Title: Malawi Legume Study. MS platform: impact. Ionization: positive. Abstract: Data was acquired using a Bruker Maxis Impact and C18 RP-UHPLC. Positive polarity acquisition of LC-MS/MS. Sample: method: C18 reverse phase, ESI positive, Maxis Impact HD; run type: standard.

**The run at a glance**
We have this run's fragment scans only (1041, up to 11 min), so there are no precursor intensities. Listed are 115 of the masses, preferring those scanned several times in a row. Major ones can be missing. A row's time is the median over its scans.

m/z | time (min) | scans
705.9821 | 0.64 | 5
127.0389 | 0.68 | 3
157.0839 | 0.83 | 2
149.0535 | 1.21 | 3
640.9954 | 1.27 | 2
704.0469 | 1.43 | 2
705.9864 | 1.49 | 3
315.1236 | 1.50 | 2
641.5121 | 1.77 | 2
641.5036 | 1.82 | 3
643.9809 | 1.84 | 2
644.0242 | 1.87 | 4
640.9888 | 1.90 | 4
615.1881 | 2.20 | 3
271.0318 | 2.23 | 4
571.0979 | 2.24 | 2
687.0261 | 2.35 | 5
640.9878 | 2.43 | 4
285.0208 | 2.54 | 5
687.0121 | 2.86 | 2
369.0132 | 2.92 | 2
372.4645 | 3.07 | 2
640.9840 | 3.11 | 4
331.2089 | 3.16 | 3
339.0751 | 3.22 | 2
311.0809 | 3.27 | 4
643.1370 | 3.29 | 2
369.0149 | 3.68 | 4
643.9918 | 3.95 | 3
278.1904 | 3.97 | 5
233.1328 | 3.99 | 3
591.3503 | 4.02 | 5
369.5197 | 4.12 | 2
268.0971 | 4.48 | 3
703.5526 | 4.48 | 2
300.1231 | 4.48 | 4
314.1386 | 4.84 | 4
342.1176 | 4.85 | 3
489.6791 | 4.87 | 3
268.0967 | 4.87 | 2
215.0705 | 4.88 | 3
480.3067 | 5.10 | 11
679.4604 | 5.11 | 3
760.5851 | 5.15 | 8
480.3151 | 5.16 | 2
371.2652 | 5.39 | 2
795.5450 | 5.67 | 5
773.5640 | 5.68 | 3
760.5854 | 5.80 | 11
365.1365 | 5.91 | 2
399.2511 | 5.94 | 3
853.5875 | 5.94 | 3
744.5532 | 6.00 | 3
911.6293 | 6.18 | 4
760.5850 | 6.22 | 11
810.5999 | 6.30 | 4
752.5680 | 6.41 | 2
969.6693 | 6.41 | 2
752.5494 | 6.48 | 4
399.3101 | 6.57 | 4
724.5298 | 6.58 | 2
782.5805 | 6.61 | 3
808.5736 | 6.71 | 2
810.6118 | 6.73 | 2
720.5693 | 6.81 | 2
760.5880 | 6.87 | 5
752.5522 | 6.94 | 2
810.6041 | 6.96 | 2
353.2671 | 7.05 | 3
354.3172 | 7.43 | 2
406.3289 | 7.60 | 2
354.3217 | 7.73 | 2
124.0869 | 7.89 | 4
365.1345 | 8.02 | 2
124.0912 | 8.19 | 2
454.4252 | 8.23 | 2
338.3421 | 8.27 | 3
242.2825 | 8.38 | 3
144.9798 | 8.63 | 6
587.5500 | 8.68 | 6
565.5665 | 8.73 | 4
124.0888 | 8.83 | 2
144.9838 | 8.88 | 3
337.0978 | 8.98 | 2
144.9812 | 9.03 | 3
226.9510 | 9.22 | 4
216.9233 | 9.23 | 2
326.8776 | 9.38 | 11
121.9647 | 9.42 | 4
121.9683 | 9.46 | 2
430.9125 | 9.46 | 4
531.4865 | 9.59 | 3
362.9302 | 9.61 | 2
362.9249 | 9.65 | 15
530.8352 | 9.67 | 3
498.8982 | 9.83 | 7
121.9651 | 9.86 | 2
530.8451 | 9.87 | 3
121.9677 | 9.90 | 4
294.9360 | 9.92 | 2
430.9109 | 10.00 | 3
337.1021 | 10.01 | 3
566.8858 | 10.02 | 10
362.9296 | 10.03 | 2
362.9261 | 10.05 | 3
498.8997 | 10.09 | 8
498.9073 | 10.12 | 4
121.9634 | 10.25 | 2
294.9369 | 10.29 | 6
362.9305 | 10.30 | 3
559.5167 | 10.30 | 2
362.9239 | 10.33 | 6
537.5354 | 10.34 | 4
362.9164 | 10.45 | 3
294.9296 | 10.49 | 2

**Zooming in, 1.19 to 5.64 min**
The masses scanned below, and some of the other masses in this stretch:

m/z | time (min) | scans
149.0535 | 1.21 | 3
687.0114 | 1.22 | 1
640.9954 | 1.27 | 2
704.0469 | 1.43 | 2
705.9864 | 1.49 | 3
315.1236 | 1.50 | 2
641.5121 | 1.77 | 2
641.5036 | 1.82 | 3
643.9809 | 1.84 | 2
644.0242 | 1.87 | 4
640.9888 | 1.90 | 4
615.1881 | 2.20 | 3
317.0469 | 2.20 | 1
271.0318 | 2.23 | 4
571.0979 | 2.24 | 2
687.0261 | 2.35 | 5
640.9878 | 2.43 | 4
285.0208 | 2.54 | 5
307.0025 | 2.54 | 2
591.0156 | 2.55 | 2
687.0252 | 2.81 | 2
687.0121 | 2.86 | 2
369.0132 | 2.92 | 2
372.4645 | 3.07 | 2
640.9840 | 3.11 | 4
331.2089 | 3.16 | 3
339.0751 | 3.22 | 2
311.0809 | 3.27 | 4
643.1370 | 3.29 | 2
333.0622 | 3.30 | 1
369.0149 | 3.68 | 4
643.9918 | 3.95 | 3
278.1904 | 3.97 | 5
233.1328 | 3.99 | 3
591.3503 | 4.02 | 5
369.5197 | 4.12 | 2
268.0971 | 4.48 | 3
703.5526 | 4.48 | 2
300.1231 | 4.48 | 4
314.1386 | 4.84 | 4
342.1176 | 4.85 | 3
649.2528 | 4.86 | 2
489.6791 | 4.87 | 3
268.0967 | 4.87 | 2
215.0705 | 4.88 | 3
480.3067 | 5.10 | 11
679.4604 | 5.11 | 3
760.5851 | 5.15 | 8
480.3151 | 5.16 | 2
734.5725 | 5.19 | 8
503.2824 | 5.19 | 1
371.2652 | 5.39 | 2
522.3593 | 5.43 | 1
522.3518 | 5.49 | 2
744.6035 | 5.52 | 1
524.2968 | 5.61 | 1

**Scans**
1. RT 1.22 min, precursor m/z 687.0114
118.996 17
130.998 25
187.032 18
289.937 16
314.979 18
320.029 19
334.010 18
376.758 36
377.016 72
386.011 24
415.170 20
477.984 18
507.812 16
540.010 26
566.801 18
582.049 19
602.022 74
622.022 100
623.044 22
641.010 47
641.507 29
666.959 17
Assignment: Precursor loses CH2O2 to 641.010. No confident formula. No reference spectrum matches.

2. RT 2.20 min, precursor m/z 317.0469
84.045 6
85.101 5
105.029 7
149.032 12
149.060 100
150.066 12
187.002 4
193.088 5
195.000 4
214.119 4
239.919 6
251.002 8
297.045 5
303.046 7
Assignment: Small ions: 85.101 C6H13+, 84.045 C4H6NO+. No confident formula. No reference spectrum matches.

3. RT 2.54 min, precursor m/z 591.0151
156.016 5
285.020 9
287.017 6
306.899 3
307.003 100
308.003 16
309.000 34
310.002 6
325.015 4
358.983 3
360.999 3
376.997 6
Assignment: Composition C20H18Cl2N8NaO4S2+; not identified further. Estimated probability 0.97.

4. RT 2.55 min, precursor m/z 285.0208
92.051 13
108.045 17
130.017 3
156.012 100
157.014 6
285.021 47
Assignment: C10H9ClN4O2S, seen as [M+H]+. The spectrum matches Sulfachloropyridazine, Nc1ccc(S(=O)(=O)Nc2ccc(Cl)nn2)cc1 (MSI level 2). Alternative with the same formula: Sulfaclozine (Nc1ccc(S(=O)(=O)Nc2cncc(Cl)n2)cc1).
Annotated peaks:
- 92.051: C6H6N+
- 108.045: C6H6NO+
- 130.017: C4H5ClN3+
- 156.012: C6H6NO2S+
- 285.021: precursor

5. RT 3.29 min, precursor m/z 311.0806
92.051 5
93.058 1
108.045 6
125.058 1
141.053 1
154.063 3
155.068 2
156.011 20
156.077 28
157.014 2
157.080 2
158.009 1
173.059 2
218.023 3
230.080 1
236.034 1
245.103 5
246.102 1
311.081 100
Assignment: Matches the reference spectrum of Sulfadimethoxine. Formula C12H14N4O4S, ion [M+H]+, structure COc1cc(NS(=O)(=O)c2ccc(N)cc2)nc(OC)n1. Ambiguous: Sulfadoxine (COc1ncnc(NS(=O)(=O)c2ccc(N)cc2)c1OC) fits too.
Annotated peaks:
- 92.051: C6H6N+
- 108.045: C6H6NO+
- 156.011: C6H6NO2S+
- 156.077: C6H10N3O2+
- 218.023: C6H8N3O4S+ loss of C6H7N
- 245.103: C12H13N4O2+ loss of H2O2S
- 311.081: precursor

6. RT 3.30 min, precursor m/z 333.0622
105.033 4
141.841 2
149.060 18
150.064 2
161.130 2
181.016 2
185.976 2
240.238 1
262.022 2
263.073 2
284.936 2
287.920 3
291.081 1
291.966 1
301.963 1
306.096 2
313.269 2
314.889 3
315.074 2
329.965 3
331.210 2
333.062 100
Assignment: Appears at about the same time as scan 5, and the two masses fit one molecule, C12H14N4O4S, as [M+H]+ there and [M+Na]+ here. Likely Sulfadimethoxine, COc1cc(NS(=O)(=O)c2ccc(N)cc2)nc(OC)n1 or a close isomer (C12H14N4O4S, [M+Na]+). This ion alone may not settle the call. Estimated probability 0.78.
Annotated peaks:
- 105.033: C7H5O+
- 149.060: C9H9O2+
- 181.016: C4H6N4NaOS+
- 333.062: precursor

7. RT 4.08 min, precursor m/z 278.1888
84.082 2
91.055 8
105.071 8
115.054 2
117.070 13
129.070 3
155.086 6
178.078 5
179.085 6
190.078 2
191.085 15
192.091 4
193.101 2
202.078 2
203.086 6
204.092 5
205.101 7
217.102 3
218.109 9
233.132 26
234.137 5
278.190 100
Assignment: [M+H]+, C20H23N, CN(C)CCC=C1c2ccccc2CCc2ccccc21, Amitriptyline [level 2].
Annotated peaks:
- 84.082: C5H10N+
- 91.055: C7H7+ benzyl/tropylium
- 105.071: C8H9+
- 115.054: C9H7+
- 117.070: C9H9+
- 129.070: C10H9+
- 155.086: C12H11+
- 179.085: C14H11+ loss of C6H13N
- 191.085: C15H11+ loss of C5H13N
- 193.101: C15H13+ loss of C5H11N
- 205.101: C16H13+ from *C=C1c2ccccc2CCc2ccccc21
- 233.132: C18H17+ loss of C2H7N
- 278.190: precursor

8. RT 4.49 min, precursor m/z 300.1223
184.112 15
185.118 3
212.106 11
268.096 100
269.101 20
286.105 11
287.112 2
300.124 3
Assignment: Likely formula C17H17NO4 ([M+H]+, ion C17H18NO4+). Estimated probability 1.00.
Ranked candidates for C17H17NO4 [M+H]+:
- COC(=O)c1cc2cc3c4c(c2oc1=O)CCCN4CCC3 (in silico) 20%
- something else 80%
Annotated peaks:
- 184.112: C13H14N+
- 212.106: C14H14NO+ loss of C3H4O3
- 268.096: C16H14NO3+ loss of CH4O
- 300.124: precursor

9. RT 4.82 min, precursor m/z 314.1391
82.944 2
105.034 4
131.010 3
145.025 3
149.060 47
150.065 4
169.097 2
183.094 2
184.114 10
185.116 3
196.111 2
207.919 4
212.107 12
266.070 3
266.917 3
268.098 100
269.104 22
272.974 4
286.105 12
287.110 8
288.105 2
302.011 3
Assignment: Best structure, with high confidence: Coumarin 314, CCOC(=O)c1cc2cc3c4c(c2oc1=O)CCCN4CCC3 (C18H19NO4, [M+H]+). Estimated probability 0.91.
Ranked candidates for C18H19NO4 [M+H]+:
- Coumarin 314, CCOC(=O)c1cc2cc3c4c(c2oc1=O)CCCN4CCC3 91%
- something else 9%
Annotated peaks:
- 149.060: C9H9O2+
- 212.107: C14H14NO+
- 268.098: C16H14NO3+ loss of C2H6O

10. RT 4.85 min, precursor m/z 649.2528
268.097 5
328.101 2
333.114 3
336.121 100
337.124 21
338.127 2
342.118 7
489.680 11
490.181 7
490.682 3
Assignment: Comes out with scan 9, and together they fit one molecule, C18H19NO4, as [M+H]+ there and [2M+Na]+ here. The ion is then C36H38N2NaO8+.
Annotated peaks:
- 268.097: C16H14NO3+

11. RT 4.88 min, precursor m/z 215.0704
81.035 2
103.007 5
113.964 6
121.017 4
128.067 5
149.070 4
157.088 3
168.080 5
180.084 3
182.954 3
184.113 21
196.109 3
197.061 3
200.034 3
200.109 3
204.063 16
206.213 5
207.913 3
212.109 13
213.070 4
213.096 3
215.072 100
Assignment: Tentative composition C13H11O3+. This ion alone may not settle the call.

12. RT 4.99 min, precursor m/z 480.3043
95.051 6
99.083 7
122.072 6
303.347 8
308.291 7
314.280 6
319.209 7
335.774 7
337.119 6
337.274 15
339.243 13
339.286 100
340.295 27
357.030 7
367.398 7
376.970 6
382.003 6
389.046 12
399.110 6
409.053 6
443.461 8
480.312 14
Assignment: Precursor loses C2H8NO4P to 339.286. No confident formula. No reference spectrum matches.

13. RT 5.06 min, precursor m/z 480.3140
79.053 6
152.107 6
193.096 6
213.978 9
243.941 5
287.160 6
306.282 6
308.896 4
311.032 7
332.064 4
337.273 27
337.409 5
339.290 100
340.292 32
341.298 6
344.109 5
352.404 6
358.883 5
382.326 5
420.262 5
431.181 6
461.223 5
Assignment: Tentative composition C27H46NO4S+. The call may need more than this one scan. Estimated probability 0.68.
Annotated peaks:
- 79.053: C6H7+
- 152.107: C9H14NO+
- 337.273: C21H37O3+
- 339.290: C21H39O3+

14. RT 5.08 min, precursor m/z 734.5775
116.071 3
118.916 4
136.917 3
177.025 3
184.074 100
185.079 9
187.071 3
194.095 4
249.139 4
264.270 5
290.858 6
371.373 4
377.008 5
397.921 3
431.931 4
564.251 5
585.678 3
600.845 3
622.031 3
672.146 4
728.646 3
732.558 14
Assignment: Tentative formulas, best first: C40H80NO10+, score 0.32. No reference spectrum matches.

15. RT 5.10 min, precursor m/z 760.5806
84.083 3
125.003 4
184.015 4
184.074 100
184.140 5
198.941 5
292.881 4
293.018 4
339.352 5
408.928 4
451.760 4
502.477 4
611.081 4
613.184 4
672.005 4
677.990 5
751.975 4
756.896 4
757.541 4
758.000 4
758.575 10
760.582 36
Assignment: Probably PC 34:1, C42H82NO8P, as [M+H]+. Estimated probability 0.90.
Annotated peaks:
- 184.074: C5H15NO4P+
- 760.582: precursor

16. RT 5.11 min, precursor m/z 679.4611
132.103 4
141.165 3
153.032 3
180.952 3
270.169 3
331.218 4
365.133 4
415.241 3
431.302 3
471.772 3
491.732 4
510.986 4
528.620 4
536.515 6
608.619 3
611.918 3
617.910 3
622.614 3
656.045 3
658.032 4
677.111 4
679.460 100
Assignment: Tentative composition C33H68NaO12+. This ion alone may not settle the call.

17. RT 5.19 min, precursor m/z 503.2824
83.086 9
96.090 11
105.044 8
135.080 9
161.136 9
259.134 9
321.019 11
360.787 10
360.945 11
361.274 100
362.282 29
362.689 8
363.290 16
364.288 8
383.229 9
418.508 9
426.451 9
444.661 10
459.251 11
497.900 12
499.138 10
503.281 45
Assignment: Small ions: 83.086 C6H11+. No confident formula. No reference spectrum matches.

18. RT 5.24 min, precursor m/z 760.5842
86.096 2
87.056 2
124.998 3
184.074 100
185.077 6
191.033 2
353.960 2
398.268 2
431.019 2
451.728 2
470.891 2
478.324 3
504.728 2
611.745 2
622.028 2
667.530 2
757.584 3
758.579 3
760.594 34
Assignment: phosphatidylcholine; PC 34:1; C42H82NO8P; [M+H]+.

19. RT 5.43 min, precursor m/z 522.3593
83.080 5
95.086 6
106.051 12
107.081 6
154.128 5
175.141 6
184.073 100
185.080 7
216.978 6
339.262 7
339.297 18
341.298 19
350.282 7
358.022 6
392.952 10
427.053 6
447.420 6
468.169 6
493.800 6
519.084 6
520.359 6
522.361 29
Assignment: Tentative composition C26H53NO7P+. A better scan would help confirm this. Estimated probability 0.83.
Annotated peaks:
- 95.086: C7H11+
- 106.051: C3H8NO3+
- 184.073: C5H15NO4P+
- 185.080: C9H13O4+
- 350.282: C18H41NO3P+

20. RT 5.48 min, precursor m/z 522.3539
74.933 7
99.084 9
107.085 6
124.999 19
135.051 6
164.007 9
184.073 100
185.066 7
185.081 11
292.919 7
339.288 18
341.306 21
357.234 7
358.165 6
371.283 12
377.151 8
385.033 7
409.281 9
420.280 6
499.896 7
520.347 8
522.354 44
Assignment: Composition C26H53NO7P+; not identified further. Estimated probability 0.98.
Annotated peaks:
- 107.085: C8H11+
- 124.999: C2H6O4P+
- 184.073: C5H15NO4P+
- 185.081: C9H13O4+
- 339.288: C21H39O3+
- 341.306: C21H41O3+

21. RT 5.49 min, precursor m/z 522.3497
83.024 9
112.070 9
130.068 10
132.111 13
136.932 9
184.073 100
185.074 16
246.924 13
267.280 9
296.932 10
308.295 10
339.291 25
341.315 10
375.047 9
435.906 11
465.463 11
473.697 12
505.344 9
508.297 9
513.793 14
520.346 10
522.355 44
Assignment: Small ions: 83.024 C3H3N2O+. No confident formula. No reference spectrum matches.

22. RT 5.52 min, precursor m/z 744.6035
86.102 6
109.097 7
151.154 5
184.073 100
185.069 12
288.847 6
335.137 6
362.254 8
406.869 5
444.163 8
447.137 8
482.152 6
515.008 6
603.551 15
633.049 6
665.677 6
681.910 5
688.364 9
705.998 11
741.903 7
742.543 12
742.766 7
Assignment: A weak lead: SM 36:3;O2, C41H79N2O6P, [M+NH4]+. Estimated probability 0.63.
Annotated peaks:
- 185.069: C4H14N2O4P+

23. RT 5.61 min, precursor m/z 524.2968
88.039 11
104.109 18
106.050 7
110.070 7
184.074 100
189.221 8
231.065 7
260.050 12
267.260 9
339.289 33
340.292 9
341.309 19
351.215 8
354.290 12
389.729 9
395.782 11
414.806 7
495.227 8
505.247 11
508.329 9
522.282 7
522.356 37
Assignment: Small ions: 106.050 C3H8NO3+, 88.039 C3H6NO2+. No confident formula. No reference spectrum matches.

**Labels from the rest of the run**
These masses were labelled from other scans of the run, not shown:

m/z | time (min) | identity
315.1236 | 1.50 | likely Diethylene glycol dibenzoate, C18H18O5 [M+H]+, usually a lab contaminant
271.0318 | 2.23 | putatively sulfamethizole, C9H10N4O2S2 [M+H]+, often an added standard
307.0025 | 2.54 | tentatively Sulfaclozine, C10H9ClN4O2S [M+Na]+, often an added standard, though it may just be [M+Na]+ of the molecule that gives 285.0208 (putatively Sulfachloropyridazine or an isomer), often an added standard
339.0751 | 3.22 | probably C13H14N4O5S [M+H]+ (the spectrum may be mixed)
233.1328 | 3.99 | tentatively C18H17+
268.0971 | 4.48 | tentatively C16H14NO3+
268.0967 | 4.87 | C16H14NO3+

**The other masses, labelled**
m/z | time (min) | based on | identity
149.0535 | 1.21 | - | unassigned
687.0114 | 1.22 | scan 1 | unassigned
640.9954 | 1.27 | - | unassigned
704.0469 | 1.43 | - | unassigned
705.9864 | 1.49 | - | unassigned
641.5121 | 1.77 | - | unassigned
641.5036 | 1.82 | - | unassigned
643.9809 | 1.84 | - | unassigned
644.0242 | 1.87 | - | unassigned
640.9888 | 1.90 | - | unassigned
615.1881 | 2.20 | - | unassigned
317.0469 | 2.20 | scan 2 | unassigned
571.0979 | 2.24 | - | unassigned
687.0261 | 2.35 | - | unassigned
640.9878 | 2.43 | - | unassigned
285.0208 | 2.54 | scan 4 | putatively Sulfachloropyridazine or an isomer, C10H9ClN4O2S [M+H]+, often an added standard
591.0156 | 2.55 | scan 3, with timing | probably [2M+Na]+ of the molecule that gives 285.0208 (putatively Sulfachloropyridazine or an isomer), often an added standard
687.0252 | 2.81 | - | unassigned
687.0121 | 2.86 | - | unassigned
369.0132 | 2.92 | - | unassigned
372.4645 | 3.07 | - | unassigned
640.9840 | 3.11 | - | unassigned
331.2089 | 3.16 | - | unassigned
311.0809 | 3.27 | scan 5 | putatively Sulfadimethoxine or an isomer, C12H14N4O4S [M+H]+, often an added standard
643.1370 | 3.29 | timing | probably [2M+Na]+ of the molecule that gives 311.0809 (putatively Sulfadimethoxine or an isomer), often an added standard
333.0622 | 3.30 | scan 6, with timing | probably [M+Na]+ of the molecule that gives 311.0809 (putatively Sulfadimethoxine or an isomer), often an added standard
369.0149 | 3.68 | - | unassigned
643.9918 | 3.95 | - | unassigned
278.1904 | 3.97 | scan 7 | putatively Amitriptyline, C20H23N [M+H]+
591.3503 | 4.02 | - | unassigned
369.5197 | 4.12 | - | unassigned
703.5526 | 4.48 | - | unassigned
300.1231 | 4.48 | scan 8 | probably C17H17NO4 [M+H]+
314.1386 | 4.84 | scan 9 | Coumarin 314, C18H19NO4 [M+H]+, usually a lab contaminant
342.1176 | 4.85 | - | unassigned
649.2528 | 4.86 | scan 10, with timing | probably [2M+Na]+ of the molecule that gives 314.1386 (Coumarin 314), usually a lab contaminant
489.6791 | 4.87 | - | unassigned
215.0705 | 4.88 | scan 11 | tentatively C13H11O3+
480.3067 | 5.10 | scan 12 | unassigned
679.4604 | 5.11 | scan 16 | tentatively C33H68NaO12+
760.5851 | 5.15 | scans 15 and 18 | likely PC 34:1, C42H82NO8P [M+H]+
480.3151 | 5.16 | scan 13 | tentatively C27H46NO4S+
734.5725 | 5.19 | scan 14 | unassigned
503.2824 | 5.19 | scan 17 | unassigned
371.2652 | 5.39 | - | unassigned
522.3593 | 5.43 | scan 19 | tentatively C26H53NO7P+
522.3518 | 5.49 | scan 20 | C26H53NO7P+
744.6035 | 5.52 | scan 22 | tentatively SM 36:3;O2, C41H79N2O6P [M+NH4]+
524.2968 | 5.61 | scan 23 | unassigned

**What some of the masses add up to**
- At 2.54 min, 2 masses probably come from one molecule, putatively Sulfachloropyridazine or an isomer (C10H9ClN4O2S), often an added standard: 285.0208 [M+H]+ and 591.0156 [2M+Na]+.
- At 3.27 min, 3 masses probably come from one molecule, putatively Sulfadimethoxine or an isomer (C12H14N4O4S), often an added standard: 311.0809 [M+H]+, 333.0622 [M+Na]+ and 643.1370 [2M+Na]+.
- At 4.84 min, 2 masses probably come from one molecule, Coumarin 314 (C18H19NO4), usually a lab contaminant: 314.1386 [M+H]+ and 649.2528 [2M+Na]+.